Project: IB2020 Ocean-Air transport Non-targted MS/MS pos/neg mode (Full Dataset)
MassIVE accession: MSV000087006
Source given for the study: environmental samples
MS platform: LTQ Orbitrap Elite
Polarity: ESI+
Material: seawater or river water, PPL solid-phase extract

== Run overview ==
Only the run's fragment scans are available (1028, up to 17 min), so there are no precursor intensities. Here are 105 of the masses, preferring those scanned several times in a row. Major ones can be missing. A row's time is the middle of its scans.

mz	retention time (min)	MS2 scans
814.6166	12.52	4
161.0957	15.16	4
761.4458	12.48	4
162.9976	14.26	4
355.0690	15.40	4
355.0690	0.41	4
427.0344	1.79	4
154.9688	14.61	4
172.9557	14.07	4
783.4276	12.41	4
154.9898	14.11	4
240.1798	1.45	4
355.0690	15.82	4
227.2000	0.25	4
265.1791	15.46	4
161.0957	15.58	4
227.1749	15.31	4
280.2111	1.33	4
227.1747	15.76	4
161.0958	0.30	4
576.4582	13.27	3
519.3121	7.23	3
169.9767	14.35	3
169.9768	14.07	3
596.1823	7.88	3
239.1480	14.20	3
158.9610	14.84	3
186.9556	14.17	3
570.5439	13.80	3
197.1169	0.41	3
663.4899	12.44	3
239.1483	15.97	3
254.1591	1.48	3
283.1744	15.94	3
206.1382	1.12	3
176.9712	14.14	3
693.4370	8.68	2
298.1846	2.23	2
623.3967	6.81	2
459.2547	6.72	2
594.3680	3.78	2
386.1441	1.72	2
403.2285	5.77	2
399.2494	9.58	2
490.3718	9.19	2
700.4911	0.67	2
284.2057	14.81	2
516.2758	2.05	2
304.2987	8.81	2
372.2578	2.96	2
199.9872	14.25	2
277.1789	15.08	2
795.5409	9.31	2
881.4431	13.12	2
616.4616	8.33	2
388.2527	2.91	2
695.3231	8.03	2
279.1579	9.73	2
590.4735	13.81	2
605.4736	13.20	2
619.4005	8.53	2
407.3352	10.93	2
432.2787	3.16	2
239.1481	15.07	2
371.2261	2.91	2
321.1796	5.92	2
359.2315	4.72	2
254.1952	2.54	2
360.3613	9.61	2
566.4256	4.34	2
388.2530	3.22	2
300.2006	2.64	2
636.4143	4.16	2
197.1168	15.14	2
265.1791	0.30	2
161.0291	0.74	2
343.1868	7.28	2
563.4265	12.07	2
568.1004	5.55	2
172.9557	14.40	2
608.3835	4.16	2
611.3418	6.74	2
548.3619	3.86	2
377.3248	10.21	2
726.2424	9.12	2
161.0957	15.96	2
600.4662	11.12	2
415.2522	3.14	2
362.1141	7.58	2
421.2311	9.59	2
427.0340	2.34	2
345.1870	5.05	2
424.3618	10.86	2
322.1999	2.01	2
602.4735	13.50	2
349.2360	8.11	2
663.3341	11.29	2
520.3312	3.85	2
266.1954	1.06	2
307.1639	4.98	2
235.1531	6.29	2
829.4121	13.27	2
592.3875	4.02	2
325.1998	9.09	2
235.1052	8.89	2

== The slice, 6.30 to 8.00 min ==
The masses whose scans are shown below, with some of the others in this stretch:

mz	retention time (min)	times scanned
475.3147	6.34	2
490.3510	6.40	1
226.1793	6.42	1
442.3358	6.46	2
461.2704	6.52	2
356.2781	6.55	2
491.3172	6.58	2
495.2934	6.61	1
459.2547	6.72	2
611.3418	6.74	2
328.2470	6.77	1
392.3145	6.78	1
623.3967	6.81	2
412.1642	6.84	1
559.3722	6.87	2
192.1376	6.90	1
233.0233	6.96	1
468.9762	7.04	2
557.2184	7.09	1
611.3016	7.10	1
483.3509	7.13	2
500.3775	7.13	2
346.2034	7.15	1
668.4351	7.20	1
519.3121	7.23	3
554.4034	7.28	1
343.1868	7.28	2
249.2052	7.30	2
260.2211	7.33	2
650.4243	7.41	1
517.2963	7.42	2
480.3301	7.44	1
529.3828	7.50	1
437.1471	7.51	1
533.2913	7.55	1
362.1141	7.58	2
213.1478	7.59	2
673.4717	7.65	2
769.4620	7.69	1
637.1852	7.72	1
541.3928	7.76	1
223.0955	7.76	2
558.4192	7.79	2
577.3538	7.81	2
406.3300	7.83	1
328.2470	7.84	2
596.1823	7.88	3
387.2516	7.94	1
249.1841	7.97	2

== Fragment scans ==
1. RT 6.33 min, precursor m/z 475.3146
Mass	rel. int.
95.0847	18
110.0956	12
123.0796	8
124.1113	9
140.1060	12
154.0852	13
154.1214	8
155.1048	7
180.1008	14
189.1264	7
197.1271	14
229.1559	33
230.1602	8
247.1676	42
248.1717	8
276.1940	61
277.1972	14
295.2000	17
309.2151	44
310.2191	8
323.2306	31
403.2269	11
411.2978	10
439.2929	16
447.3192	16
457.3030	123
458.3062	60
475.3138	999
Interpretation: The ion is C27H43N2O5+.
Annotated peaks: 95.0847 C7H11+; 110.0956 C7H12N+; 123.0796 C8H11O+; 124.1113 C8H14N+; 140.1060 C8H14NO+; 154.0852 C8H12NO2+; 154.1214 C9H16NO+; 155.1048 C9H15O2+; 180.1008 C10H14NO2+; 189.1264 C13H17O+; 197.1271 C10H17N2O2+; 247.1676 C16H23O2+; 276.1940 C17H26NO2+; 295.2000 C16H27N2O3+; 309.2151 C17H29N2O3+; 323.2306 C18H31N2O3+; 411.2978 C26H39N2O2+; 439.2929 C27H39N2O3+; 447.3192 C26H43N2O4+; 457.3030 C27H41N2O4+; 475.3138 C27H43N2O5+ precursor

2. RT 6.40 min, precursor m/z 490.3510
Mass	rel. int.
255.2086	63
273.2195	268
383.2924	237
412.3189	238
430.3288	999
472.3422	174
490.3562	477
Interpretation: The ion is C29H48NO5+.
Annotated peaks: 255.2086 C19H27+; 273.2195 C19H29O+; 383.2924 C26H39O2+; 412.3189 C27H42NO2+; 430.3288 C27H44NO3+

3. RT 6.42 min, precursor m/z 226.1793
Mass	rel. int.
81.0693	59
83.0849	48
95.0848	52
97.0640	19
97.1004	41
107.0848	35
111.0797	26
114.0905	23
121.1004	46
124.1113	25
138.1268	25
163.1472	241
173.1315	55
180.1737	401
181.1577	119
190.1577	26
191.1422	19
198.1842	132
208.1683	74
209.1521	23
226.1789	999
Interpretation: The ion is C13H24NO2+.
Annotated peaks: 81.0693 C6H9+; 83.0849 C6H11+; 95.0848 C7H11+; 97.0640 C6H9O+; 97.1004 C7H13+; 107.0848 C8H11+; 111.0797 C7H11O+; 114.0905 C6H12NO+; 121.1004 C9H13+; 124.1113 C8H14N+; 138.1268 C9H16N+; 163.1472 C12H19+; 173.1315 C13H17+; 180.1737 C12H22N+; 181.1577 C12H21O+; 190.1577 C13H20N+; 191.1422 C13H19O+; 198.1842 C12H24NO+; 208.1683 C13H22NO+; 209.1521 C13H21O2+; 226.1789 C13H24NO2+ precursor

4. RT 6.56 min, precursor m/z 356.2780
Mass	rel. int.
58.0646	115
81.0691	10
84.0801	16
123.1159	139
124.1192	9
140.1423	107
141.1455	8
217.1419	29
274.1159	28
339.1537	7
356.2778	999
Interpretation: The ion is C20H38NO4+. Class: Fatty Acyls.
Annotated peaks: 58.0646 C3H8N+; 81.0691 C6H9+; 84.0801 C5H10N+; 123.1159 C9H15+; 140.1423 C9H18N+; 217.1419 C11H21O4+; 356.2778 C20H38NO4+ precursor

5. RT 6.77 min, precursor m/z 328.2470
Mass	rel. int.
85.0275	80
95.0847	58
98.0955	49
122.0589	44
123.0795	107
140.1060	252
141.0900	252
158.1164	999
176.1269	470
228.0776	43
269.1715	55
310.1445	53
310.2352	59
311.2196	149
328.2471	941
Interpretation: C18H33NO4, [M+H]+: C1(C)CCCCCCCC(=O)NC(CC(C)C)C(O)CC(=O)O1 or an isomer (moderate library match).
Annotated peaks: 123.0795 C8H11O+; 140.1060 C8H14NO+; 158.1164 C8H16NO2+; 176.1269 C8H18NO3+; 310.2352 C18H32NO3+; 328.2471 C18H34NO4+ precursor

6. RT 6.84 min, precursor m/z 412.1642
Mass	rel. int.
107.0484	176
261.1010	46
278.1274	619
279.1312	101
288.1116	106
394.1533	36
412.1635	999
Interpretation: Coelenteramide, C25H21N3O3, [M+H]+, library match (level 2). SMILES O=C(Cc1ccc(O)cc1)Nc1ncc(-c2ccc(O)cc2)nc1Cc1ccccc1.
Annotated peaks: 107.0484 C7H7O+ hydroxybenzyl; 261.1010 C17H13N2O+ (piece *c1ncc(-c2ccc(O)cc2)nc1Cc1ccccc1); 278.1274 C17H16N3O+ (piece *Nc1ncc(-c2ccc(O)cc2)nc1Cc1ccccc1); 288.1116 C18H14N3O+; 412.1635 C25H22N3O3+ precursor

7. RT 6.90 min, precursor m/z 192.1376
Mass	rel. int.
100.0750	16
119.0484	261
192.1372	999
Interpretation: The ion is C12H18NO+.
Annotated peaks: 100.0750 C5H10NO+; 119.0484 C8H7O+; 192.1372 C12H18NO+ precursor

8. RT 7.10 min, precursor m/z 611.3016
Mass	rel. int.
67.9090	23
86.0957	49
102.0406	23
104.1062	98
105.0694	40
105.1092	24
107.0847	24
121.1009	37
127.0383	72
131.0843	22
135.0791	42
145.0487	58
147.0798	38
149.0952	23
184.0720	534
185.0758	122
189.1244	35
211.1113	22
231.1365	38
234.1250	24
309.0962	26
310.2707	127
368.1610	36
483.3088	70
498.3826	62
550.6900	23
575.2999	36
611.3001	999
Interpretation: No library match. No formula scored well. Low-mass fragments fit 145.0487 C6H9O4+, 135.0791 C9H11O+, 127.0383 C6H7O3+, 105.0694 C8H9+, 104.1062 C5H14NO+, 86.0957 C5H12N+. Possible markers: 104.1062 (choline).

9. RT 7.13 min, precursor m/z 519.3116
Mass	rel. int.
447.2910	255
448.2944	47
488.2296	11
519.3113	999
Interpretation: Ion C24H48NaO10+, likely [M+Na]+ of C24H48O10; structure open.
Annotated peaks: 447.2910 C23H43O8+; 519.3113 C24H48NaO10+ precursor
Chance of each structure for C24H48O10 [M+Na]+: 0.39 CCCCCCCOCCOCCOCCOCCOCCOCCOCCOCCC(=O)O; 0.06 CC(O)COC(C)COC(C)COC(C)COC(C)COC(C)COC(C)COCCC(=O)O; 0.55 not listed

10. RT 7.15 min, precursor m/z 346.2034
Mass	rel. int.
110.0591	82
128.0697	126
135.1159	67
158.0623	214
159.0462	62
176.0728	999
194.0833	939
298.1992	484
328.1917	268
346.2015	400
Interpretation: Best ion formula, uncertain: C17H32NO4S+.
Annotated peaks: 110.0591 C6H8NO+; 128.0697 C6H10NO2+; 135.1159 C10H15+; 158.0623 C7H12NOS+; 159.0462 C7H11O2S+; 176.0728 C7H14NO2S+; 194.0833 C7H16NO3S+; 298.1992 C16H28NO4+; 328.1917 C17H30NO3S+; 346.2015 C17H32NO4S+ precursor

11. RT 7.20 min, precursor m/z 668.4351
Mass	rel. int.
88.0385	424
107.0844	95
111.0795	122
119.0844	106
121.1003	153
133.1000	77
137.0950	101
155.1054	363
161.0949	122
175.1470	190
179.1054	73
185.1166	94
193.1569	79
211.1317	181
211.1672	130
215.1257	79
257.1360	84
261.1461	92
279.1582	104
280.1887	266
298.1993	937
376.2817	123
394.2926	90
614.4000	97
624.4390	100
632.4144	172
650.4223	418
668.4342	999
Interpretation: The ion is C36H62NO10+.
Annotated peaks: 88.0385 C3H6NO2+; 107.0844 C8H11+; 111.0795 C7H11O+; 119.0844 C9H11+; 121.1003 C9H13+; 133.1000 C10H13+; 137.0950 C9H13O+; 155.1054 C9H15O2+; 161.0949 C11H13O+; 175.1470 C13H19+; 179.1054 C11H15O2+; 185.1166 C10H17O3+; 193.1569 C13H21O+; 211.1317 C12H19O3+; 211.1672 C13H23O2+; 215.1257 C11H19O4+; 257.1360 C13H21O5+; 261.1461 C16H21O3+; 280.1887 C16H26NO3+; 298.1993 C16H28NO4+; 376.2817 C23H38NO3+; 394.2926 C23H40NO4+; 614.4000 C36H56NO7+; 650.4223 C36H60NO9+; 668.4342 C36H62NO10+ precursor

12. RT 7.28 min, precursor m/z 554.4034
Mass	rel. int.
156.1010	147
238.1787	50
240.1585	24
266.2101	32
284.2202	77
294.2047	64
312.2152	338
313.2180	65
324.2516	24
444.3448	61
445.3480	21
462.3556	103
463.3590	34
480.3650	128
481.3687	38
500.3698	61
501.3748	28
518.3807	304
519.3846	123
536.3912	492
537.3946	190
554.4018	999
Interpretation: Ion C31H56NO7+, likely [M+H]+ of C31H55NO7; structure open.
Annotated peaks: 156.1010 C8H14NO2+; 238.1787 C14H24NO2+; 240.1585 C13H22NO3+; 266.2101 C16H28NO2+; 284.2202 C16H30NO3+; 294.2047 C17H28NO3+; 312.2152 C17H30NO4+; 324.2516 C19H34NO3+; 444.3448 C28H46NO3+; 462.3556 C28H48NO4+; 480.3650 C28H50NO5+; 500.3698 C31H50NO4+; 518.3807 C31H52NO5+; 536.3912 C31H54NO6+; 554.4018 C31H56NO7+ precursor

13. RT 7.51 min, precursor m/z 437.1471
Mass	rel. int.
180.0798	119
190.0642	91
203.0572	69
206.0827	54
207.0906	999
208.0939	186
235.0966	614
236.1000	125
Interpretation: Putatively Losartan carboxylic acid (C22H21ClN6O2, [M+H]+): CCCCc1nc(Cl)c(C(=O)O)n1Cc1ccc(-c2ccccc2-c2nn[nH]n2)cc1.
Annotated peaks: 180.0798 C13H10N+; 190.0642 C14H8N+; 203.0572 C8H12ClN2O2+ (piece *n1c(CCCC)nc(Cl)c1C(=O)O); 207.0906 C14H11N2+; 235.0966 C14H11N4+ (piece *Cc1ccc(-c2ccccc2-c2nn[nH]n2)cc1)

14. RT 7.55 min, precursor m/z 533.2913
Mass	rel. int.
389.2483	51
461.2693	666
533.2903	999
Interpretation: Ion C24H46NaO11+, likely [M+Na]+ of C24H46O11; structure open.
Annotated peaks: 389.2483 C18H38NaO7+; 461.2693 C21H42NaO9+; 533.2903 C24H46NaO11+ precursor

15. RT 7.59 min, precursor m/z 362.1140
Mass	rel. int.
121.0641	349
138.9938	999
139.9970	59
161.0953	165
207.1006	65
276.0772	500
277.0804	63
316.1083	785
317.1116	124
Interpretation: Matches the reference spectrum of bezafibrate. Formula C19H20ClNO4, ion [M+H]+, structure c1cc(Cl)ccc1C(=O)NCCc1ccc(OC(C)(C)C(=O)O)cc1.
Annotated peaks: 121.0641 C8H9O+; 138.9938 C7H4ClO+ (piece *C(=O)c1ccc(Cl)cc1); 161.0953 C11H13O+; 207.1006 C12H15O3+ (piece *CCc1ccc(OC(C)(C)C(=O)O)cc1); 276.0772 C15H15ClNO2+ (piece *Oc1ccc(CCNC(=O)c2ccc(Cl)cc2)cc1); 316.1083 C18H19ClNO2+

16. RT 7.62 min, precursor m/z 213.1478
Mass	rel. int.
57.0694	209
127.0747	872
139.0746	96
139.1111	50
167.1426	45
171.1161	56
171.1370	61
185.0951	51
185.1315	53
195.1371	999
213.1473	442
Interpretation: The ion is C12H21O3+.
Annotated peaks: 57.0694 C4H9+; 127.0747 C7H11O2+; 139.0746 C8H11O2+; 139.1111 C9H15O+; 167.1426 C11H19O+; 171.1370 C10H19O2+; 195.1371 C12H19O2+; 213.1473 C12H21O3+ precursor

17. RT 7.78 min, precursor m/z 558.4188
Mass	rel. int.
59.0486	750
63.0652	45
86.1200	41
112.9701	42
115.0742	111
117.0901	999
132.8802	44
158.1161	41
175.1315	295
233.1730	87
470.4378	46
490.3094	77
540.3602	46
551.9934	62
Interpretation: C27H56O10, seen as [M+NH4]+; assigned to PPG (9), CC(O)COC(C)COC(C)COC(C)COC(C)COC(C)COC(C)COC(C)COC(C)CO. Class: Organooxygen compounds.
Annotated peaks: 59.0486 C3H7O+; 115.0742 C6H11O2+; 117.0901 C6H13O2+; 158.1161 C8H16NO2+; 175.1315 C9H19O3+; 233.1730 C12H25O4+
Chance of each structure for C27H56O10 [M+NH4]+: 0.90 PPG (9), CC(O)COC(C)COC(C)COC(C)COC(C)COC(C)COC(C)COC(C)COC(C)CO; 0.10 not listed

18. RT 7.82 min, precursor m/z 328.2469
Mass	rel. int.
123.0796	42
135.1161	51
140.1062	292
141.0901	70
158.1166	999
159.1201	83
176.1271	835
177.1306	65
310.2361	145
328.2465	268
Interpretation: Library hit: CC(C)CC1NC(=O)CCCCCCCC(C)OC(=O)CC1O; C18H33NO4; [M+H]+.
Annotated peaks: 123.0796 C8H11O+; 135.1161 C10H15+; 140.1062 C8H14NO+; 158.1166 C8H16NO2+; 176.1271 C8H18NO3+; 310.2361 C18H32NO3+; 328.2465 C18H34NO4+ precursor

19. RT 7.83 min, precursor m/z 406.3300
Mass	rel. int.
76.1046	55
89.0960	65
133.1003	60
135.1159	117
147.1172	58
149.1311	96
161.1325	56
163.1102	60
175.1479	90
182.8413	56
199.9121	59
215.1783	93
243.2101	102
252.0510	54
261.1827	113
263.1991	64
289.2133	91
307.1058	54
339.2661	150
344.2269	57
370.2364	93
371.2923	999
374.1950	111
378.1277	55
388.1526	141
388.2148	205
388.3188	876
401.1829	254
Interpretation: Ion C25H44NO3+, likely [M+H]+ of C25H43NO3; structure open.
Annotated peaks: 89.0960 C5H13O+; 133.1003 C10H13+; 135.1159 C10H15+; 149.1311 C11H17+; 163.1102 C11H15O+; 215.1783 C16H23+; 261.1827 C17H25O2+; 263.1991 C17H27O2+; 289.2133 C19H29O2+; 339.2661 C24H35O+; 371.2923 C25H39O2+; 388.3188 C25H42NO2+
Chance of each structure: 0.06 COC(=O)CCC(C)C1CCC2C3CC=C4CC(O)CCC4(C)C3CCC12C as [M+NH4]+; 0.04 COC(=O)CCC(C)C1CCC2C3CCC4CC(N)CCC4(C)C3CC(O)C12C as [M+H]+ (in silico); 0.03 COC(=O)CCC(C)C1CCC2C3C(O)CC4(N)CCCCC4(C)C3CCC12C as [M+H]+; 0.87 not listed

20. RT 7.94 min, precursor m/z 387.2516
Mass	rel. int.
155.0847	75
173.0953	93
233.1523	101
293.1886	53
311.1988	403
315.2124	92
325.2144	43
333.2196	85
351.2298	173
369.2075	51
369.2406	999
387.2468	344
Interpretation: The ion is C24H35O4+.
Annotated peaks: 155.0847 C12H11+; 173.0953 C12H13O+; 233.1523 C15H21O2+; 293.1886 C21H25O+; 311.1988 C21H27O2+; 325.2144 C22H29O2+; 333.2196 C24H29O+; 351.2298 C24H31O2+; 369.2406 C24H33O3+; 387.2468 C24H35O4+ precursor

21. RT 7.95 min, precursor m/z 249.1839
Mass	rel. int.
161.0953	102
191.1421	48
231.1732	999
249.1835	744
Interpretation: Ion C16H25O2+, likely [M+H]+ of C16H24O2; structure open.
Annotated peaks: 161.0953 C11H13O+; 191.1421 C13H19O+; 231.1732 C16H23O+; 249.1835 C16H25O2+ precursor
Chance of each structure for C16H24O2 [M+H]+: 0.13 CC1=C2CC3CC(CO)C(C)C2(CC1=O)C3(C)C; 0.08 CCCC1CCC2=C(CCC3(C)C2=CCC3O)O1; 0.04 CC1(C)CCCC2(C)C1=CC(=O)C1(C)OCCC21; 0.75 not listed

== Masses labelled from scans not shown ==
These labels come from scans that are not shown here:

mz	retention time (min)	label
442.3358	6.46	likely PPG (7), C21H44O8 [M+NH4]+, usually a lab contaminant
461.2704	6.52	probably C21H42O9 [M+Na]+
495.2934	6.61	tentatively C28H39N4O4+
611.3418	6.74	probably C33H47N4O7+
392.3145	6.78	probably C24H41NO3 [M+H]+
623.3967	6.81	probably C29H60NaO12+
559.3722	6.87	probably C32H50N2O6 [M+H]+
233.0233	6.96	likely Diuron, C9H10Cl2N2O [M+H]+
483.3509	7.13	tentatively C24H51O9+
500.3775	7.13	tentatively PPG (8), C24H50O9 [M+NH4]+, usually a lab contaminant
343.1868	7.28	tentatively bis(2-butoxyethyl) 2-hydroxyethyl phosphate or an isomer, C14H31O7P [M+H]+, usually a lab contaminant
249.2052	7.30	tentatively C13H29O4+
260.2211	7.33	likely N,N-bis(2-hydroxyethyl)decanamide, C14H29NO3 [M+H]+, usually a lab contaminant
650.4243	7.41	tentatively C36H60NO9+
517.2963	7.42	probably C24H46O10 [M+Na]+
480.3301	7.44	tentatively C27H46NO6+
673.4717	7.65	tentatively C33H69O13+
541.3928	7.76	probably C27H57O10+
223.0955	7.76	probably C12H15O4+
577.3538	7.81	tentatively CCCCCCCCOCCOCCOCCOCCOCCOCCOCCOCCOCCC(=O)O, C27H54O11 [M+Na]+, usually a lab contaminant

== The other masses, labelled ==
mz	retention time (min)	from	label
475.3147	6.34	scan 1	C27H43N2O5+
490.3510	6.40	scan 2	C29H48NO5+
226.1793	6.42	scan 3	C13H24NO2+
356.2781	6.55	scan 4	C20H38NO4+
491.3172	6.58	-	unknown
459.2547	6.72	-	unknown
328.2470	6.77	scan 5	tentatively CC(C)CC1NC(=O)CCCCCCCC(C)OC(=O)CC1O or an isomer, C18H33NO4 [M+H]+
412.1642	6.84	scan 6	putatively Coelenteramide, C25H21N3O3 [M+H]+
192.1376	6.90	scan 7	C12H18NO+
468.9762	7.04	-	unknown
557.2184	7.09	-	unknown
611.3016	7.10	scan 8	unknown
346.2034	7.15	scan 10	tentatively C17H32NO4S+
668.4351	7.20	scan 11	C36H62NO10+
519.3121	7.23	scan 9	probably C24H48O10 [M+Na]+
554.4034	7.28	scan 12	probably C31H55NO7 [M+H]+
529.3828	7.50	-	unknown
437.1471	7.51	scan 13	putatively Losartan carboxylic acid, C22H21ClN6O2 [M+H]+
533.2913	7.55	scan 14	probably C24H46O11 [M+Na]+
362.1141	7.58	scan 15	putatively bezafibrate, C19H20ClNO4 [M+H]+
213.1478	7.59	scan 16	C12H21O3+
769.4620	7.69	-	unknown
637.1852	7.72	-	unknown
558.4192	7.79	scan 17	PPG (9), C27H56O10 [M+NH4]+, usually a lab contaminant
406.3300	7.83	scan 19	probably C25H43NO3 [M+H]+
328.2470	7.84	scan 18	putatively CC(C)CC1NC(=O)CCCCCCCC(C)OC(=O)CC1O, C18H33NO4 [M+H]+
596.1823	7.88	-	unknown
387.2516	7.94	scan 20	C24H35O4+
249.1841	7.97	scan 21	probably C16H24O2 [M+H]+